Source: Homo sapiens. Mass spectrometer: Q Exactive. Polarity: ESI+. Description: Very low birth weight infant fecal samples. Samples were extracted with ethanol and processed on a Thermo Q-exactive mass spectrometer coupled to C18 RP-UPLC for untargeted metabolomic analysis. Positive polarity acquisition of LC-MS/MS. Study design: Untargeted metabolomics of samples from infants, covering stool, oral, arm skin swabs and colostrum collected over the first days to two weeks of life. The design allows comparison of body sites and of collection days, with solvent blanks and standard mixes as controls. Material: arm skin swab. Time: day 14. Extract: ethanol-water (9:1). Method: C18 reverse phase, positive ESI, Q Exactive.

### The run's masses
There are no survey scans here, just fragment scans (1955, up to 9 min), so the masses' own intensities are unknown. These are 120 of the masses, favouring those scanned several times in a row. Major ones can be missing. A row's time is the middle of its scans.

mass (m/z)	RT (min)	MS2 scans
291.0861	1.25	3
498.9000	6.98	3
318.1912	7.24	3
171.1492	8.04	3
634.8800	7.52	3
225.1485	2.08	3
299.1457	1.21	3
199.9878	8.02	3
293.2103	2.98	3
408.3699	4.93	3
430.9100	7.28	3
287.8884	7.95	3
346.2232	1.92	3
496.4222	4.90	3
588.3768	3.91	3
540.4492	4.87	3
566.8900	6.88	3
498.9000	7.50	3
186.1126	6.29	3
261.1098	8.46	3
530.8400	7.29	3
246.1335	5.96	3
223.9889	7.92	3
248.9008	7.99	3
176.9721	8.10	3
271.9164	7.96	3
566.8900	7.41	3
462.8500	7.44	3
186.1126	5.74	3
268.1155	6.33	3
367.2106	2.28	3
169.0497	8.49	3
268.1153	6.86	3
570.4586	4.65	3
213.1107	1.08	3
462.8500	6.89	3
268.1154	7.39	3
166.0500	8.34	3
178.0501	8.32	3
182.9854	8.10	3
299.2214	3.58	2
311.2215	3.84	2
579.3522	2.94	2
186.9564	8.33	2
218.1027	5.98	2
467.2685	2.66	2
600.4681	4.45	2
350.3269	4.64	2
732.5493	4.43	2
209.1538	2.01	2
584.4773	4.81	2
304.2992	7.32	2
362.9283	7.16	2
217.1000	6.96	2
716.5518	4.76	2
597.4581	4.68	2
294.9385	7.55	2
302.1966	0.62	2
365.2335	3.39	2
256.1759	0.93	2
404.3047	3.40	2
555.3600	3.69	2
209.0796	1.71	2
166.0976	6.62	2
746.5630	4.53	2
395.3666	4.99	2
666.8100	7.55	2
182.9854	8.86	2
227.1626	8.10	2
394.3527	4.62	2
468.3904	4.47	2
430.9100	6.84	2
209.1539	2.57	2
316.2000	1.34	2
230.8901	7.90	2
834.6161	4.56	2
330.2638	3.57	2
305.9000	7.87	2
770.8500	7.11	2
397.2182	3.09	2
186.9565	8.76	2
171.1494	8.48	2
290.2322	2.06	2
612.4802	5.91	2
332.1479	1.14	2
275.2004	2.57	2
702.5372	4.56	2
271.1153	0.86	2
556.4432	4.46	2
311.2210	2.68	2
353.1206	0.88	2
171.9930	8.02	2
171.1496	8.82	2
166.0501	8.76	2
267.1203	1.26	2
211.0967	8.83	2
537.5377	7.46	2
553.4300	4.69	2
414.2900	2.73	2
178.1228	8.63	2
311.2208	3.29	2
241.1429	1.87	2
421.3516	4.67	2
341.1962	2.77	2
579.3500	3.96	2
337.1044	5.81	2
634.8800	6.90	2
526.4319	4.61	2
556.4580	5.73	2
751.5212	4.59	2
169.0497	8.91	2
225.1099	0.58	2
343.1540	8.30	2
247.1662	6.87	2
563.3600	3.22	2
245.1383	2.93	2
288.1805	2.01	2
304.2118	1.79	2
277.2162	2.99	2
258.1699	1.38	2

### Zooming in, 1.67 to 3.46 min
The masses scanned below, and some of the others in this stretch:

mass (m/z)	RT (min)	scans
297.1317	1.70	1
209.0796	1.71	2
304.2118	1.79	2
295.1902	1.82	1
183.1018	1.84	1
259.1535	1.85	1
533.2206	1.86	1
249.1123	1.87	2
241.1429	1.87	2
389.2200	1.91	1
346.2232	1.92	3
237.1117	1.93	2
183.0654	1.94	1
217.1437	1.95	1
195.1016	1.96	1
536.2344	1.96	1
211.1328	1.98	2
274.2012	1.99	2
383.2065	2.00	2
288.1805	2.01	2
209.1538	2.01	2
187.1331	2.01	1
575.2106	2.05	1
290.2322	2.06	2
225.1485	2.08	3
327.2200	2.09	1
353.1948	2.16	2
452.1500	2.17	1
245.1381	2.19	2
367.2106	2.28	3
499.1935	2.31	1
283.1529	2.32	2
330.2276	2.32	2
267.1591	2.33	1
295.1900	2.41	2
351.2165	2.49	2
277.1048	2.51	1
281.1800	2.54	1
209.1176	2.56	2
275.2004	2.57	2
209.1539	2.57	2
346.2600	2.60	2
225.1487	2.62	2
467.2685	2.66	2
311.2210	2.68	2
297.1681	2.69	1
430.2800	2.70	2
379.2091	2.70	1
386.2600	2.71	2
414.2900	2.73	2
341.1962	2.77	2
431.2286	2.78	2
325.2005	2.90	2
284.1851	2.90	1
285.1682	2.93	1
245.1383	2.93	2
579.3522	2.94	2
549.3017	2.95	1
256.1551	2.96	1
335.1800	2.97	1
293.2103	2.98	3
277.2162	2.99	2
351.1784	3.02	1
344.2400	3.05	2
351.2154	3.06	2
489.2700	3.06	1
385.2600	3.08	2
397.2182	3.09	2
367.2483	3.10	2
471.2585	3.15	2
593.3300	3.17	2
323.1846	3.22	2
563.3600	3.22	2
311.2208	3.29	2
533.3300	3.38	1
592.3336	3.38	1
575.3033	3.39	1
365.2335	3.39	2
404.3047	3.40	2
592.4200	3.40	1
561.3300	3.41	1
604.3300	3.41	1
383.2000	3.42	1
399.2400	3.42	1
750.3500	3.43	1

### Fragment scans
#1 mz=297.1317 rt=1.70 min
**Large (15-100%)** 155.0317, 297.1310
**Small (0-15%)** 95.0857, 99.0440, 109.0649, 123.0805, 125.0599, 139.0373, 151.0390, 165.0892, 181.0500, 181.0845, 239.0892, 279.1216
C13H22NaO6+; most likely C13H22O6 as [M+Na]+. No structure assigned.
Annotated peaks:
  297.1310: C13H22NaO6+ precursor
  279.1216: C13H20NaO5+ loss of H2O
  239.0892: C10H16NaO5+ loss of C3H6O
  181.0845: C8H14NaO3+ loss of C5H8O3
  165.0892: C8H14NaO2+ loss of C5H8O4
  155.0317: C5H8NaO4+ loss of C8H14O2
  151.0390: C8H7O3+
  139.0373: C5H8NaO3+ loss of C8H14O3
  125.0599: C7H9O2+ loss of C6H13NaO4
  109.0649: C7H9O+ loss of C6H13NaO5
  99.0440: C5H7O2+ loss of C8H15NaO4
  95.0857: C7H11+

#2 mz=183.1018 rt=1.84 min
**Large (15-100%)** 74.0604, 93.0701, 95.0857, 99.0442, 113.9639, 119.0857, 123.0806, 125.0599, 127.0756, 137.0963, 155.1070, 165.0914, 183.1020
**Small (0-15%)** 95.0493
The ion is C10H15O3+.
Annotated peaks:
  183.1020: C10H15O3+ precursor
  165.0914: C10H13O2+ loss of H2O
  155.1070: C9H15O2+ loss of CO
  137.0963: C9H13O+ loss of CH2O2
  127.0756: C7H11O2+ loss of C3H4O
  125.0599: C7H9O2+ loss of C3H6O
  119.0857: C9H11+ loss of CH2O2 + H2O
  99.0442: C5H7O2+ loss of C5H8O
  95.0857: C7H11+ loss of C3H4O3
  95.0493: C6H7O+ loss of C4H8O2
  93.0701: C7H9+ loss of C3H6O3

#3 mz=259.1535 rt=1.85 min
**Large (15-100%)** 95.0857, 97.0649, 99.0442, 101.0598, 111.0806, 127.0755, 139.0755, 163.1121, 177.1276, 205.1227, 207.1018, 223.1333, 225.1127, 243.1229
The ion is C13H23O5+.
Annotated peaks:
  243.1229: C12H19O5+ loss of CH4
  225.1127: C12H17O4+
  223.1333: C13H19O3+ loss of 2 H2O
  207.1018: C12H15O3+
  205.1227: C13H17O2+ loss of 3 H2O
  177.1276: C12H17O+
  163.1121: C11H15O+
  139.0755: C8H11O2+ loss of C5H12O3
  127.0755: C7H11O2+ loss of C6H12O3
  111.0806: C7H11O+ loss of C6H12O4
  101.0598: C5H9O2+ loss of C8H14O3
  99.0442: C5H7O2+ loss of C8H16O3
  97.0649: C6H9O+ loss of C7H14O4
  95.0857: C7H11+ loss of C6H12O5

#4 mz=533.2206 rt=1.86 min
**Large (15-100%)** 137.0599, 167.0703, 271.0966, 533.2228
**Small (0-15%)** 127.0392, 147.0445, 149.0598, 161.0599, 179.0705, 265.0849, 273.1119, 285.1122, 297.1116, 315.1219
Tentative composition C22H38NaO13+. Another ion of the same compound would help confirm this.
Annotated peaks:
  533.2228: C22H38NaO13+ precursor
  271.0966: C16H15O4+
  179.0705: C10H11O3+
  167.0703: C9H11O3+
  161.0599: C10H9O2+
  149.0598: C9H9O2+
  147.0445: C9H7O2+
  137.0599: C8H9O2+
  127.0392: C6H7O3+

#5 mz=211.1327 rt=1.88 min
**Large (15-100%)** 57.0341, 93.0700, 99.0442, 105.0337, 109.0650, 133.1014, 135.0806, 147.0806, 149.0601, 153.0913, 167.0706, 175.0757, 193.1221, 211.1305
The ion is C12H19O3+.
Annotated peaks:
  193.1221: C12H17O2+ loss of H2O
  167.0706: C9H11O3+ loss of C3H8
  153.0913: C9H13O2+ loss of C3H6O
  149.0601: C9H9O2+
  147.0806: C10H11O+
  135.0806: C9H11O+ loss of C3H8O2
  133.1014: C10H13+ loss of C2H6O3
  109.0650: C7H9O+ loss of C5H10O2
  105.0337: C7H5O+
  99.0442: C5H7O2+ loss of C7H12O
  93.0700: C7H9+ loss of C5H10O3
  57.0341: C3H5O+ loss of C9H14O2

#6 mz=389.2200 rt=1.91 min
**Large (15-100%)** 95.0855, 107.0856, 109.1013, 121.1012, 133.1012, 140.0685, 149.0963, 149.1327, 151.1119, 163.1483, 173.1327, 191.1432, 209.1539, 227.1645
C19H33O8+; most likely C19H32O8 as [M+H]+. No structure assigned. Class: Fatty Acyls.
Annotated peaks:
  227.1645: C13H23O3+ loss of C6H10O5
  209.1539: C13H21O2+ loss of C6H12O6
  191.1432: C13H19O+ loss of C6H14O7
  173.1327: C13H17+
  163.1483: C12H19+
  151.1119: C10H15O+
  149.1327: C11H17+
  149.0963: C10H13O+
  133.1012: C10H13+
  109.1013: C8H13+
  107.0856: C8H11+
  95.0855: C7H11+

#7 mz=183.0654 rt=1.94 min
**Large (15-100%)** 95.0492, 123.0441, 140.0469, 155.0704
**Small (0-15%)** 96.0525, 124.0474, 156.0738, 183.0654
C9H11O4+; most likely C9H10O4 as [M+H]+. No structure assigned.
Chance of each structure for C9H10O4 [M+H]+:
  0.29 Syringaldehyde, COc1cc(C=O)cc(OC)c1O
  0.03 5-hydroxy-2,4-dimethoxybenzaldehyde, COc1cc(OC)c(C=O)cc1O
  0.03 4-hydroxy-2,5-dimethoxybenzaldehyde, COc1cc(C=O)c(OC)cc1O
  0.65 none of these
Annotated peaks:
  183.0654: C9H11O4+ precursor
  155.0704: C8H11O3+ loss of CO
  140.0469: C7H8O3+•
  123.0441: C7H7O2+ loss of C2H4O2
  95.0492: C6H7O+ loss of C3H4O3

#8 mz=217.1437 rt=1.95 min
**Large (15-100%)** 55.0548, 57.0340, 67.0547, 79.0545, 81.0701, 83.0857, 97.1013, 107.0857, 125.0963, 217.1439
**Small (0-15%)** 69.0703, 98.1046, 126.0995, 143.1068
The ion is C11H21O4+.
Annotated peaks:
  217.1439: C11H21O4+ precursor
  143.1068: C8H15O2+ loss of C3H6O2
  107.0857: C8H11+
  97.1013: C7H13+ loss of C4H8O4
  83.0857: C6H11+ loss of C5H10O4
  81.0701: C6H9+ loss of C5H12O4
  79.0545: C6H7+
  69.0703: C5H9+ loss of C6H12O4
  67.0547: C5H7+ loss of C6H14O4
  57.0340: C3H5O+ loss of C8H16O3
  55.0548: C4H7+ loss of C7H14O4

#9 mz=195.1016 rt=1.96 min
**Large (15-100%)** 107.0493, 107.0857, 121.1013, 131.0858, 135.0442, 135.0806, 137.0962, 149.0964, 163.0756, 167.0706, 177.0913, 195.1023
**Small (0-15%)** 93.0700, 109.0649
The ion is C11H15O3+.
Annotated peaks:
  195.1023: C11H15O3+ precursor
  177.0913: C11H13O2+ loss of H2O
  167.0706: C9H11O3+ loss of C2H4
  163.0756: C10H11O2+ loss of CH4O
  149.0964: C10H13O+ loss of CH2O2
  137.0962: C9H13O+ loss of C2H2O2
  135.0806: C9H11O+ loss of C2H4O2
  135.0442: C8H7O2+ loss of C3H8O
  131.0858: C10H11+ loss of CH2O2 + H2O
  109.0649: C7H9O+ loss of C4H6O2
  107.0857: C8H11+ loss of C3H4O3
  107.0493: C7H7O+ loss of C4H8O2
  93.0700: C7H9+ loss of C4H6O3

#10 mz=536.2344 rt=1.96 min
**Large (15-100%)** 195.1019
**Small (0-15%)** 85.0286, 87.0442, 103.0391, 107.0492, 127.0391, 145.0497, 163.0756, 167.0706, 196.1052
C23H38NO13+; most likely C23H34O13 as [M+NH4]+. No structure assigned.
Annotated peaks:
  195.1019: C11H15O3+
  167.0706: C9H11O3+
  163.0756: C10H11O2+
  127.0391: C6H7O3+
  107.0492: C7H7O+
  103.0391: C4H7O3+
  87.0442: C4H7O2+

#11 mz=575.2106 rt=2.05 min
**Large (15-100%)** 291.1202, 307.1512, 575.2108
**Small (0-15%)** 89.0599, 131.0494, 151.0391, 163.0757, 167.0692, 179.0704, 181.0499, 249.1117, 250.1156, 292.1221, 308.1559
C27H36NaO12+; most likely C27H36O12 as [M+Na]+. No structure assigned.
Chance of each structure for C27H36O12 [M+Na]+:
  0.10 Lyoniside, COc1cc(C2c3c(cc(OC)c(O)c3OC)CC(CO)C2COC2OCC(O)C(O)C2O)cc(OC)c1O
  0.90 none of these
Annotated peaks:
  575.2108: C27H36NaO12+ precursor
  307.1512: C15H24NaO5+
  291.1202: C14H20NaO5+
  181.0499: C9H9O4+
  179.0704: C10H11O3+
  167.0692: C7H12NaO3+
  163.0757: C10H11O2+
  151.0391: C8H7O3+
  131.0494: C9H7O+
  89.0599: C4H9O2+

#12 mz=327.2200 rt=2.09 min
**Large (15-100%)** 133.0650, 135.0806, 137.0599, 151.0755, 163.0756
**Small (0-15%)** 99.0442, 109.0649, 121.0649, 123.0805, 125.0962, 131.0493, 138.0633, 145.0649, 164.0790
No formula scored well. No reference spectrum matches.

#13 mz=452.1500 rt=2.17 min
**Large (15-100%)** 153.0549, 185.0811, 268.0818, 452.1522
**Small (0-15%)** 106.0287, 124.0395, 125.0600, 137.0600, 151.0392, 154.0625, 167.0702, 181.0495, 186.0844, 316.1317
Candidate ion formulas, none certain: C25H23FNO6+, score 0.09. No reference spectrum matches.

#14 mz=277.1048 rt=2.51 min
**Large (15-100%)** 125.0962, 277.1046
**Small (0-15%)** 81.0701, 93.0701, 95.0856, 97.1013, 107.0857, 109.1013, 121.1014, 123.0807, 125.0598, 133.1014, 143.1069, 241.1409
C13H18NaO5+; most likely C13H18O5 as [M+Na]+. No structure assigned.
Annotated peaks:
  277.1046: C13H18NaO5+ precursor
  143.1069: C8H15O2+ loss of C5H3NaO3
  133.1014: C10H13+ loss of C3H5NaO5
  125.0598: C7H9O2+ loss of C6H9NaO3
  109.1013: C8H13+ loss of C5H5NaO5
  107.0857: C8H11+ loss of C5H7NaO5
  97.1013: C7H13+ loss of C6H5NaO5
  95.0856: C7H11+ loss of C6H7NaO5
  93.0701: C7H9+ loss of C6H9NaO5
  81.0701: C6H9+ loss of C7H9NaO5

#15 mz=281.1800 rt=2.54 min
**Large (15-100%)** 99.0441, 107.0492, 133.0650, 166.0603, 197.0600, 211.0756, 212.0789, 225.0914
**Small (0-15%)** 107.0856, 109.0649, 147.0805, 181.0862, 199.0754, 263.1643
Low-mass fragments fit 107.0856 C8H11+. No formula scored well. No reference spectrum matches.

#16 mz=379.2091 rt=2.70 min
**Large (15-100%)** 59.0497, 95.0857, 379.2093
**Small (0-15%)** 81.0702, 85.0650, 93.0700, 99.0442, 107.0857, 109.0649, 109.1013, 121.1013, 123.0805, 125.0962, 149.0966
The ion is C19H32NaO6+. Another ion of the same compound would help confirm this.
Annotated peaks:
  379.2093: C19H32NaO6+ precursor
  149.0966: C10H13O+
  109.1013: C8H13+
  109.0649: C7H9O+
  107.0857: C8H11+
  99.0442: C5H7O2+
  95.0857: C7H11+
  93.0700: C7H9+
  85.0650: C5H9O+
  81.0702: C6H9+
  59.0497: C3H7O+

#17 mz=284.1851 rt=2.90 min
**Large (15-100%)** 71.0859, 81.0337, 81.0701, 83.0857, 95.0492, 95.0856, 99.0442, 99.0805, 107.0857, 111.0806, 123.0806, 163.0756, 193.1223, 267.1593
The ion is C15H26NO4+.
Annotated peaks:
  267.1593: C15H23O4+ loss of NH3
  193.1223: C12H17O2+ loss of C3H9NO2
  111.0806: C7H11O+ loss of C8H15NO3
  107.0857: C8H11+ loss of C7H15NO4
  99.0805: C6H11O+ loss of C9H15NO3
  99.0442: C5H7O2+ loss of C10H19NO2
  95.0856: C7H11+ loss of C8H15NO4
  95.0492: C6H7O+ loss of C9H19NO3
  83.0857: C6H11+
  81.0701: C6H9+
  81.0337: C5H5O+
  71.0859: C5H11+

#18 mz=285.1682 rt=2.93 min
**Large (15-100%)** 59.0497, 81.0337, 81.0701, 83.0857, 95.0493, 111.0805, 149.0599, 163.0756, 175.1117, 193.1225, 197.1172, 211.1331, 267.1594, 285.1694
The ion is C15H25O5+.
Chance of each structure for C15H24O5 [M+H]+:
  0.11 O=C(CCCCCCCc1ccco1)OCC(O)CO (in silico)
  0.10 CCC=CCC1C(=O)CCC1CC(=O)OCC(O)CO
  0.79 none of these
Annotated peaks:
  285.1694: C15H25O5+ precursor
  267.1594: C15H23O4+ loss of H2O
  211.1331: C12H19O3+ loss of C3H6O2
  197.1172: C11H17O3+ loss of C4H8O2
  193.1225: C12H17O2+ loss of C3H8O3
  175.1117: C12H15O+
  149.0599: C9H9O2+
  111.0805: C7H11O+ loss of C8H14O4
  95.0493: C6H7O+ loss of C9H18O4
  83.0857: C6H11+
  81.0701: C6H9+
  81.0337: C5H5O+
  59.0497: C3H7O+

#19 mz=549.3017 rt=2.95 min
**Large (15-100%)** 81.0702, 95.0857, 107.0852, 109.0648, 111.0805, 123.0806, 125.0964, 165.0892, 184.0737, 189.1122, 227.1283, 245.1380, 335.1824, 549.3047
Low-mass fragments fit 107.0852 C8H11+, 95.0857 C7H11+, 81.0702 C6H9+. Candidate ion formulas, none certain: C25H45N2O11+, score 0.11. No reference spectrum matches.

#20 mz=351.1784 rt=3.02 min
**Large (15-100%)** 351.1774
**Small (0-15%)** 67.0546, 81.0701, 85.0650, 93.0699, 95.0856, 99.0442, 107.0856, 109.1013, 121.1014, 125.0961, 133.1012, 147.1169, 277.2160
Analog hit: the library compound | CC(=O)OC1C(O)C(C)(O)C(C=CC(=O)O)C2(C)CCCC(C)(C)C12 | [M+Na]+ | delta -26.0157 | -C2H2. That gives C17H28O6 ([M+Na]+). The scaffold is a hypothesis.
Annotated peaks:
  351.1774: C17H28NaO6+ precursor
  147.1169: C11H15+
  133.1012: C10H13+
  109.1013: C8H13+
  107.0856: C8H11+
  99.0442: C5H7O2+
  95.0856: C7H11+
  93.0699: C7H9+
  85.0650: C5H9O+
  81.0701: C6H9+
  67.0546: C5H7+

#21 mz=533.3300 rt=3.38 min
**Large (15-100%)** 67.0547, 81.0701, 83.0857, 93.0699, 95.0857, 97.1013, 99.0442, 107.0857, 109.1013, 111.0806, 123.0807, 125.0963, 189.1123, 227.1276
Tentative composition C27H49O10+.
Annotated peaks:
  227.1276: C12H19O4+
  189.1123: C9H17O4+
  111.0806: C7H11O+
  109.1013: C8H13+
  107.0857: C8H11+
  99.0442: C5H7O2+
  97.1013: C7H13+
  95.0857: C7H11+
  93.0699: C7H9+
  83.0857: C6H11+
  81.0701: C6H9+
  67.0547: C5H7+

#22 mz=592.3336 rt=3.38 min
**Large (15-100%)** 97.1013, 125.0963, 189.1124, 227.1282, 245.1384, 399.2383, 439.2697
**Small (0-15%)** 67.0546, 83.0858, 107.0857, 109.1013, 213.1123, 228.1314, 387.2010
Tentative composition C28H50NO12+.
Annotated peaks:
  439.2697: C24H39O7+ loss of C4H11NO5
  399.2383: C21H35O7+ loss of C7H15NO5
  387.2010: C19H31O8+
  245.1384: C12H21O5+
  227.1282: C12H19O4+
  213.1123: C11H17O4+
  189.1124: C9H17O4+
  109.1013: C8H13+
  107.0857: C8H11+
  97.1013: C7H13+
  83.0858: C6H11+
  67.0546: C5H7+

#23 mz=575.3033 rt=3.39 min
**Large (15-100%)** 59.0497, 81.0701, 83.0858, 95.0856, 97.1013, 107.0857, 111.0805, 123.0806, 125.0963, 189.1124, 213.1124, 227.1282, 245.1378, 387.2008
Tentative composition C28H47O12+.
Annotated peaks:
  387.2008: C19H31O8+ loss of C9H16O4
  245.1378: C12H21O5+
  227.1282: C12H19O4+
  213.1124: C11H17O4+
  189.1124: C9H17O4+
  111.0805: C7H11O+
  107.0857: C8H11+
  97.1013: C7H13+
  95.0856: C7H11+
  83.0858: C6H11+
  81.0701: C6H9+
  59.0497: C3H7O+

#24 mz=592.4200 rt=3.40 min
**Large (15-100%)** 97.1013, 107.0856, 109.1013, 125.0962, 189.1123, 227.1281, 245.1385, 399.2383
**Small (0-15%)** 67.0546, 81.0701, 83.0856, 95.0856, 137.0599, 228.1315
Candidate ion formulas, none certain: C34H58NO7+, score 0.58. Under C34H58NO7+: fragment formulas: 399.2383 C21H35O7+, 245.1385 C12H21O5+, 227.1281 C12H19O4+, 189.1123 C9H17O4+, 137.0599 C8H9O2+, 109.1013 C8H13+, 107.0856 C8H11+, 97.1013 C7H13+, 95.0856 C7H11+, 83.0856 C6H11+, 81.0701 C6H9+, 67.0546 C5H7+. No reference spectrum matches.

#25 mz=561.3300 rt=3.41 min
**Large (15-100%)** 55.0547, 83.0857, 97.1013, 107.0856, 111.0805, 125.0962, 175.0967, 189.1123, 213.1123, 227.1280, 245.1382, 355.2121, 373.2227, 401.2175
Tentative composition C28H49O11+.
Annotated peaks:
  401.2175: C20H33O8+ loss of C8H16O3
  373.2227: C19H33O7+ loss of C9H16O4
  355.2121: C19H31O6+
  245.1382: C12H21O5+
  227.1280: C12H19O4+
  213.1123: C11H17O4+
  189.1123: C9H17O4+
  175.0967: C8H15O4+
  111.0805: C7H11O+
  107.0856: C8H11+
  97.1013: C7H13+
  83.0857: C6H11+
  55.0547: C4H7+

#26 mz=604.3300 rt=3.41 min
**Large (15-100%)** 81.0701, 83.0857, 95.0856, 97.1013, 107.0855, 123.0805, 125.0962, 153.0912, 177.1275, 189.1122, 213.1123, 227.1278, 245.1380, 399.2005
C29H50NO12+; most likely C29H46O12 as [M+NH4]+. No structure assigned. This scan alone may not settle the call.
Annotated peaks:
  399.2005: C20H31O8+
  245.1380: C12H21O5+
  227.1278: C12H19O4+
  213.1123: C11H17O4+
  189.1122: C9H17O4+
  177.1275: C12H17O+
  153.0912: C9H13O2+
  107.0855: C8H11+
  97.1013: C7H13+
  95.0856: C7H11+
  83.0857: C6H11+
  81.0701: C6H9+

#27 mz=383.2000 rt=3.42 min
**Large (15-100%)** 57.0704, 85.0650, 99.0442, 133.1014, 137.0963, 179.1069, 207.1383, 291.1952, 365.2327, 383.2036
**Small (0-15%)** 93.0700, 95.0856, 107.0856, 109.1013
Low-mass fragments fit 133.1014 C10H13+, 109.1013 C8H13+, 107.0856 C8H11+, 95.0856 C7H11+, 93.0700 C7H9+, 57.0704 C4H9+. Candidate ion formulas, none certain: C19H31N2O4S+, score 0.17. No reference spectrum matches.

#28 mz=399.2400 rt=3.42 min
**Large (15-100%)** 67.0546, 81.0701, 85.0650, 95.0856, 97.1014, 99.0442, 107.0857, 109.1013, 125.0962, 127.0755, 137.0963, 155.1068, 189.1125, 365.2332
Tentative composition C21H35O7+.
Annotated peaks:
  189.1125: C9H17O4+
  155.1068: C9H15O2+
  137.0963: C9H13O+
  127.0755: C7H11O2+
  109.1013: C8H13+
  107.0857: C8H11+
  99.0442: C5H7O2+
  97.1014: C7H13+
  95.0856: C7H11+
  85.0650: C5H9O+
  81.0701: C6H9+
  67.0546: C5H7+

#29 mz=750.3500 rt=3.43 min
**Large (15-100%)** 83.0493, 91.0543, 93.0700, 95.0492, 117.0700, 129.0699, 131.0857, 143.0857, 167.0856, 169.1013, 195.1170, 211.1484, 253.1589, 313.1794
C34H56NO17+; most likely C34H52O17 as [M+NH4]+. No structure assigned.
Annotated peaks:
  313.1794: C20H25O3+
  253.1589: C18H21O+
  211.1484: C16H19+
  195.1170: C15H15+
  169.1013: C13H13+
  167.0856: C13H11+
  143.0857: C11H11+
  131.0857: C10H11+
  129.0699: C10H9+
  117.0700: C9H9+
  95.0492: C6H7O+
  93.0700: C7H9+
  91.0543: C7H7+
  83.0493: C5H7O+

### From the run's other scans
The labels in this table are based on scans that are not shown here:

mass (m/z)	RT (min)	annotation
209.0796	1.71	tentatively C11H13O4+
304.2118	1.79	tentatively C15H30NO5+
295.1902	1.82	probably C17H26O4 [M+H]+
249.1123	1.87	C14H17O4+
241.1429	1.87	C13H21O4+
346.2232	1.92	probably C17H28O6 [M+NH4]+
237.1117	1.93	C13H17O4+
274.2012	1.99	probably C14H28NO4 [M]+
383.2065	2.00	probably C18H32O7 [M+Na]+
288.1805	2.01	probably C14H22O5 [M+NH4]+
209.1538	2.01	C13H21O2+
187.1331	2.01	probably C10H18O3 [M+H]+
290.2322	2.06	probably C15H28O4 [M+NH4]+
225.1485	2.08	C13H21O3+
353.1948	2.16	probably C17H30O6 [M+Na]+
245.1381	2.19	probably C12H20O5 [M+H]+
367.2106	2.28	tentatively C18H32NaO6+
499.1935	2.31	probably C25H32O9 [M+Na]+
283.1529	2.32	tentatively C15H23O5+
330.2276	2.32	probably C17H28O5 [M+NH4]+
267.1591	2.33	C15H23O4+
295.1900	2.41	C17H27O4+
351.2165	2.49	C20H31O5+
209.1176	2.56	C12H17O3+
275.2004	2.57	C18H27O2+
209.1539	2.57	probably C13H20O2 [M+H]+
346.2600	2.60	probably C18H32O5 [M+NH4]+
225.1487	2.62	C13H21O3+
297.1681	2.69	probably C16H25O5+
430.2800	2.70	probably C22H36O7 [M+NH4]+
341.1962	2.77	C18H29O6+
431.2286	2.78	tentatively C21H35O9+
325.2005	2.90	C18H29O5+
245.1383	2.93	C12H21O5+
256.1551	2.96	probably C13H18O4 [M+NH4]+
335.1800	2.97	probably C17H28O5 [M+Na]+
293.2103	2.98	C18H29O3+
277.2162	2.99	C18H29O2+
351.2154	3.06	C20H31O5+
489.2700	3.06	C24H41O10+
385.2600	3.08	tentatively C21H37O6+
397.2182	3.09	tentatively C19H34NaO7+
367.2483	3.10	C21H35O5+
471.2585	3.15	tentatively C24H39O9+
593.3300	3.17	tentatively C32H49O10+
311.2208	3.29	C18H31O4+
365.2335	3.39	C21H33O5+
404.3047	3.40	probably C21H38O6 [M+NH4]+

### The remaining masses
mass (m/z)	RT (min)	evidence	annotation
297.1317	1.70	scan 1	probably C13H22O6 [M+Na]+
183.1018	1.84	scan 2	C10H15O3+
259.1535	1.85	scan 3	C13H23O5+
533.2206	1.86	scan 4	tentatively C22H38NaO13+
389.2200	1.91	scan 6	probably C19H32O8 [M+H]+
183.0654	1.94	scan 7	probably C9H10O4 [M+H]+
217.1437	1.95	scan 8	C11H21O4+
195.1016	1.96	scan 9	C11H15O3+
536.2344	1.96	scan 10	probably C23H34O13 [M+NH4]+
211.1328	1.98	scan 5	C12H19O3+
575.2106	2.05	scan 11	probably C27H36O12 [M+Na]+
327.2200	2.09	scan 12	unknown
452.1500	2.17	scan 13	unknown
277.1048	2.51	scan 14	probably C13H18O5 [M+Na]+
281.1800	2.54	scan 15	unknown
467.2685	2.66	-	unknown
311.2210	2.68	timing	probably [M+H-H2O]+ of the molecule that gives 346.2600 (C18H32O5)
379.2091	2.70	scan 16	probably C19H32NaO6+
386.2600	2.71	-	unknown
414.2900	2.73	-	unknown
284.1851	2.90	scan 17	C15H26NO4+
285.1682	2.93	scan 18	C15H25O5+
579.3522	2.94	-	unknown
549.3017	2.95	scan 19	unknown
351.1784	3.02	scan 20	probably C17H28O6 [M+Na]+
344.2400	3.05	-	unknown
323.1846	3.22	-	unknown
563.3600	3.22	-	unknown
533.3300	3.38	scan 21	tentatively C27H49O10+
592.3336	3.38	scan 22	tentatively C28H50NO12+
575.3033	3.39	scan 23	tentatively C28H47O12+
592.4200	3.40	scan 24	unknown
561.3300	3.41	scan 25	tentatively C28H49O11+
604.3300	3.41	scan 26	probably C29H46O12 [M+NH4]+
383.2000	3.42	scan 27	unknown
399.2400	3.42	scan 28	tentatively C21H35O7+
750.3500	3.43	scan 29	probably C34H52O17 [M+NH4]+

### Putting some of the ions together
- At 2.60 min, 2 masses probably come from one molecule, C18H32O5: 346.2600 [M+NH4]+ and 311.2210 [M+H-H2O]+.